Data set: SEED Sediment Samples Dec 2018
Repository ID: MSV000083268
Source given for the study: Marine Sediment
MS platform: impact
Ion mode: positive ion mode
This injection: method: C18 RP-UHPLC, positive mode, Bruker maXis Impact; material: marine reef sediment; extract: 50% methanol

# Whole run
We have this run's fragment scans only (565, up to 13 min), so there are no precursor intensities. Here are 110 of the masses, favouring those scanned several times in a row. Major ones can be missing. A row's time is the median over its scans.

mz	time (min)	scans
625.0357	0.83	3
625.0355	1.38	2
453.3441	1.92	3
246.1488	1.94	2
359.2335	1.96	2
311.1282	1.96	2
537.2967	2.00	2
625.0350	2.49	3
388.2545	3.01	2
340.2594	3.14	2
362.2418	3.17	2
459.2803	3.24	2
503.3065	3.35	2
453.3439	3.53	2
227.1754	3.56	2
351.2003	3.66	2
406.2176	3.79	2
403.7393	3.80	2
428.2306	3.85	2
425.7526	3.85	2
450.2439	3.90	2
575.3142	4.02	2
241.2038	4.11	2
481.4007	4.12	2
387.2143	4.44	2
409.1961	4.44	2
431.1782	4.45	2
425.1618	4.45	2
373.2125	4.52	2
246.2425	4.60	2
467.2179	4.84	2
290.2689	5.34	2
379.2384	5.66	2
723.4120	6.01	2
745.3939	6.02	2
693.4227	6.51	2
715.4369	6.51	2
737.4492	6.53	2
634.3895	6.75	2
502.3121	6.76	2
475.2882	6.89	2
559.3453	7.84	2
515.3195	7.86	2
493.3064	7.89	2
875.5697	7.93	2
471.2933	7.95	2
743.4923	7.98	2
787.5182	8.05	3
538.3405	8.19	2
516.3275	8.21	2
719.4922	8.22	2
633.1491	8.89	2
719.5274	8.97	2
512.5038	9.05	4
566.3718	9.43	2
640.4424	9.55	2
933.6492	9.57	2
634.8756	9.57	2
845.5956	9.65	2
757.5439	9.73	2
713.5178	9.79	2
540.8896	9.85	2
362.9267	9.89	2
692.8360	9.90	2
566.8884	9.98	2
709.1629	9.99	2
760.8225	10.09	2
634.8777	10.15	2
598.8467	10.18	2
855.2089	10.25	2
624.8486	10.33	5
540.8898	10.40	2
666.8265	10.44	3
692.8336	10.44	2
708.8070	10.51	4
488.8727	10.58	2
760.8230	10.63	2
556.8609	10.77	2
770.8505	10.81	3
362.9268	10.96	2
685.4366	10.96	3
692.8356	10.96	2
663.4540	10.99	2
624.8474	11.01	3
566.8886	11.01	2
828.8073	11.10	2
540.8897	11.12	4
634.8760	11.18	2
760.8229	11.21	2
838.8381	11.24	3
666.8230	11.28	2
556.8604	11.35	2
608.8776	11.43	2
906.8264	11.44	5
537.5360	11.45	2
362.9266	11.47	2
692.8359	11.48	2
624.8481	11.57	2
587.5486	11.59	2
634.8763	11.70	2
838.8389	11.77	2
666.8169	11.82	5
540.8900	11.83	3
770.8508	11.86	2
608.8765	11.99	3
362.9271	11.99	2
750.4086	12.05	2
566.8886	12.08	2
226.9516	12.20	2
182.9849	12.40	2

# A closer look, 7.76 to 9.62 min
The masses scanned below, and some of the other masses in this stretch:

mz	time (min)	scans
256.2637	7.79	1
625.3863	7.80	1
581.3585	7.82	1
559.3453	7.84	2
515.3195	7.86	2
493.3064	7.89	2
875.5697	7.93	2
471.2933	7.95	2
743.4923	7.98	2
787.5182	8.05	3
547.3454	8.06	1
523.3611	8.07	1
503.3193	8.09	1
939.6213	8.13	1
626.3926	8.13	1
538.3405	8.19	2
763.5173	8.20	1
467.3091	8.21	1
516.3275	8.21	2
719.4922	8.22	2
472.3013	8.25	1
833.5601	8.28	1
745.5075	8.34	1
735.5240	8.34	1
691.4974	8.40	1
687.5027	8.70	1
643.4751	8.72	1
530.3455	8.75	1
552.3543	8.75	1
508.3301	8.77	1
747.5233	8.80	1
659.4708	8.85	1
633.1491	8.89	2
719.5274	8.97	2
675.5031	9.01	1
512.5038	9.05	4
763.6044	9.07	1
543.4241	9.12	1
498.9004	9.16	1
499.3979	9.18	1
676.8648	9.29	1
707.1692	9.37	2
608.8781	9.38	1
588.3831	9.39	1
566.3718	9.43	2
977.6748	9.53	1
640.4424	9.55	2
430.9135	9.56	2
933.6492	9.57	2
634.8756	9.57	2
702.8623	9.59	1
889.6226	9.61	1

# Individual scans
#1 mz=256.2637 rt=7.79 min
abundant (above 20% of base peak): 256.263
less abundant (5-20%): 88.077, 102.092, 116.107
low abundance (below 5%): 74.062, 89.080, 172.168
Ion formula C16H34NO+; adduct and structure open. A better scan would help confirm this.

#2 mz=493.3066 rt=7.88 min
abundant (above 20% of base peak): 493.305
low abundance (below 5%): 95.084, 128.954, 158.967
Tentative composition C30H41N2O4+. A better scan would help confirm this.

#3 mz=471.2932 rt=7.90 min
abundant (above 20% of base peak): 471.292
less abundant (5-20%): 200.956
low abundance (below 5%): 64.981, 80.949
Tentative composition C25H43O8+. A better scan would help confirm this.

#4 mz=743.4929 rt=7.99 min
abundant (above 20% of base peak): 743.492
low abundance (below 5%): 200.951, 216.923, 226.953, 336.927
[M+Na]+ of C38H72O12; a weak lead is CCCCCC=CCC=CCCCCCCCC(=O)OCCOCCOCCOCCOCCOCCOCCOCCOCCOCCO or something close to it. Another ion of the same compound would help confirm this.

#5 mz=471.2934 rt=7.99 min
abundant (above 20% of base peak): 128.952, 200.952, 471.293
Tentative composition C25H43O8+. A better scan would help confirm this.

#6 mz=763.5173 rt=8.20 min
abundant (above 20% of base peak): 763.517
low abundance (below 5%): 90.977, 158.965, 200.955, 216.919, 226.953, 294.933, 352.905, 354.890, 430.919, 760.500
Tentative composition C38H76NaO13+. A better scan would help confirm this.

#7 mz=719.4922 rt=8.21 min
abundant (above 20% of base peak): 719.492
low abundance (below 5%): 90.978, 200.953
Tentative composition C36H72NaO12+. Another ion of the same compound would help confirm this.

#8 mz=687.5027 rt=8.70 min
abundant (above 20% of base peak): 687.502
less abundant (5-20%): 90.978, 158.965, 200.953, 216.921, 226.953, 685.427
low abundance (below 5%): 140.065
Likely inorganic or metal-containing ion.

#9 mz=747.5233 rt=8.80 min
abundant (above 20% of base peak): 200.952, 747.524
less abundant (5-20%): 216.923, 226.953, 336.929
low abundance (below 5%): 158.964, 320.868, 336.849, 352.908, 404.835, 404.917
Tentative composition C38H76NaO12+. A better scan would help confirm this.

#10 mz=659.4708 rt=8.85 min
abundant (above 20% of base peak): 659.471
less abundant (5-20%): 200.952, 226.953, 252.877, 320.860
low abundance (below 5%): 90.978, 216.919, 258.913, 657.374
Tentative composition C34H68NaO10+. Another ion of the same compound would help confirm this.

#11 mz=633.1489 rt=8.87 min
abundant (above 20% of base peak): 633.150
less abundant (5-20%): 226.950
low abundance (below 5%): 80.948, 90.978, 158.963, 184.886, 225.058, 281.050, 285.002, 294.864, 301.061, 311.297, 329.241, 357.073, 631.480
Tentative composition C33H31Cl2N4O3S+. A better scan would help confirm this.

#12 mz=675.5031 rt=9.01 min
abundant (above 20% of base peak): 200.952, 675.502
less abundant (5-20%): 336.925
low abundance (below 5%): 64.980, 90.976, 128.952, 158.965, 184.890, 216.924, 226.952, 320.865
Likely inorganic or metal-containing ion.

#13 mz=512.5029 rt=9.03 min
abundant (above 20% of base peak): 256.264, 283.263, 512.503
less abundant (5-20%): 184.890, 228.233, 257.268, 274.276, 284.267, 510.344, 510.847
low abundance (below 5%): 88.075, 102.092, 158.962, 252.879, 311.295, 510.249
Ion formula C32H66NO3+; adduct and structure open. A better scan would help confirm this.
Peak formulas, by exact mass: 102.092 C5H12NO+; 256.264 C16H34NO+; 283.263 C18H35O2+; 311.295 C20H39O2+; 512.503 C32H66NO3+ (precursor)

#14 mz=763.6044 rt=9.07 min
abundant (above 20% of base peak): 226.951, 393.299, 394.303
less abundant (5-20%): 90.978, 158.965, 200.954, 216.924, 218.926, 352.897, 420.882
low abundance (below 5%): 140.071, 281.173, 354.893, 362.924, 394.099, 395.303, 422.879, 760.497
Tentative composition C44H84NaO8+. Another ion of the same compound would help confirm this.

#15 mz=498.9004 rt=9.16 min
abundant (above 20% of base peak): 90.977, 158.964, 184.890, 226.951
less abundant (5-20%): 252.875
Likely salt cluster ion.

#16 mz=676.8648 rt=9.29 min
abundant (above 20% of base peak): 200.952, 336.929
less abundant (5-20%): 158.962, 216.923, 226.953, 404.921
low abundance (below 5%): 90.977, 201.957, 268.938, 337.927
Likely inorganic or metal-containing ion.

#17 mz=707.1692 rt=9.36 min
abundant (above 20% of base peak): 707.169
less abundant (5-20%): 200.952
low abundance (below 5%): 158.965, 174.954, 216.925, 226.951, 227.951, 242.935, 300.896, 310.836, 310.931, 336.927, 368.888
Likely siloxane background ion. A better scan would help confirm this.

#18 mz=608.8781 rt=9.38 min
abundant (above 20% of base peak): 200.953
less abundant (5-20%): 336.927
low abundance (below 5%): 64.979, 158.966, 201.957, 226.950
Likely inorganic or metal-containing ion.

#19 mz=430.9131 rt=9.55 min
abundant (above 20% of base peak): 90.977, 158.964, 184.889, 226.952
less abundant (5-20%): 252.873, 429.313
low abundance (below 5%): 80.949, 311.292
Likely salt cluster ion.

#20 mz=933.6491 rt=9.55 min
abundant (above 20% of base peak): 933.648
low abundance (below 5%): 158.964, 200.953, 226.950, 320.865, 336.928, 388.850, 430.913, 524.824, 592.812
Tentative composition C48H94NaO15+. Another ion of the same compound would help confirm this.

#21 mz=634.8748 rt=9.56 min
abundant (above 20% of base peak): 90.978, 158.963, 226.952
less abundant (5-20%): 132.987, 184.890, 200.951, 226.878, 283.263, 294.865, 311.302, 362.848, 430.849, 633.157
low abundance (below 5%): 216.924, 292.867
Likely salt cluster ion.

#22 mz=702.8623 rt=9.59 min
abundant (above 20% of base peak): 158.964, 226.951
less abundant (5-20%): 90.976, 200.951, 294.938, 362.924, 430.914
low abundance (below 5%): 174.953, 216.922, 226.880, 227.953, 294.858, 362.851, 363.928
Likely salt cluster ion.

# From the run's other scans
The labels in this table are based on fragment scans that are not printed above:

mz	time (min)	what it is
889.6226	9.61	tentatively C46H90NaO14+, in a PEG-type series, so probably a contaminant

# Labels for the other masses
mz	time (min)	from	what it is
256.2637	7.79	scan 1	probably C16H34NO+
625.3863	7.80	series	probably a PEG-type polymer or detergent, in a series 44.026 Da apart in neutral mass
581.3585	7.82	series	probably a PEG-type polymer or detergent, in a series 44.026 Da apart in neutral mass
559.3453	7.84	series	probably a PEG-type polymer or detergent, in a series 44.026 Da apart in neutral mass
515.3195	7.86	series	probably a PEG-type polymer or detergent, in a series 44.026 Da apart in neutral mass
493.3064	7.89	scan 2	tentatively C30H41N2O4+
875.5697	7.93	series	probably a PEG-type polymer or detergent, in a series 44.026 Da apart in neutral mass
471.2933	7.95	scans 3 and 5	tentatively C25H43O8+, in a PEG-type series, so probably a contaminant
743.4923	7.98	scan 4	tentatively CCCCCC=CCC=CCCCCCCCC(=O)OCCOCCOCCOCCOCCOCCOCCOCCOCCOCCO or an isomer, C38H72O12 [M+Na]+, usually a lab contaminant
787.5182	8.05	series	probably a PEG-type polymer or detergent, in a series 44.026 Da apart in neutral mass
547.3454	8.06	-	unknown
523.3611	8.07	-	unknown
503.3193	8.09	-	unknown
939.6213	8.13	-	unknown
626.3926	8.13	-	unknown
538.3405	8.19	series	probably a PEG-type polymer or detergent, in a series 44.026 Da apart in neutral mass
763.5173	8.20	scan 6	tentatively C38H76NaO13+
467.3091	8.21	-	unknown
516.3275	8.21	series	probably a PEG-type polymer or detergent, in a series 44.026 Da apart in neutral mass
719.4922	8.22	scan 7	tentatively C36H72NaO12+
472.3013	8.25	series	probably a PEG-type polymer or detergent, in a series 44.026 Da apart in neutral mass
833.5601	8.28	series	probably a PEG-type polymer or detergent, in a series 44.026 Da apart in neutral mass
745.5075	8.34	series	probably a PEG-type polymer or detergent, in a series 44.026 Da apart in neutral mass
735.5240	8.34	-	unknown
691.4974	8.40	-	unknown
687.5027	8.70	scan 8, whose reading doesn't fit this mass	unknown
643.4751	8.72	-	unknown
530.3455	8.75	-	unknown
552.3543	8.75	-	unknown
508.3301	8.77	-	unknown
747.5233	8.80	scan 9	tentatively C38H76NaO12+
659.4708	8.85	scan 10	tentatively C34H68NaO10+
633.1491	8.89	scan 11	tentatively C33H31Cl2N4O3S+
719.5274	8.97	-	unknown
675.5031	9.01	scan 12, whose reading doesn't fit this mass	unknown
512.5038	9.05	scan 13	probably C32H66NO3+
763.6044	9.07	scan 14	tentatively C44H84NaO8+
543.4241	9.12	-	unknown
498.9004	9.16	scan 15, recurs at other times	probably a salt cluster ion (perhaps background, or a peak's tail)
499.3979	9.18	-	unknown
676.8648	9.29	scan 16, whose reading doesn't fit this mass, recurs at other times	unknown (perhaps background, or a peak's tail)
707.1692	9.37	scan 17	probably a siloxane background ion
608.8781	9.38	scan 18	probably an inorganic or metal-containing ion
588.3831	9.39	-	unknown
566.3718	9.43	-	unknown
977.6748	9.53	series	probably a PEG-type polymer or detergent, in a series 44.026 Da apart in neutral mass
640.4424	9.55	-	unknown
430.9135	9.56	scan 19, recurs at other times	probably a salt cluster ion (perhaps background, or a peak's tail)
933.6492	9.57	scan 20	tentatively C48H94NaO15+, in a PEG-type series, so probably a contaminant
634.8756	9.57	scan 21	probably a salt cluster ion
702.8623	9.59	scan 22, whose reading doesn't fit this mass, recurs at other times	unknown (perhaps background, or a peak's tail)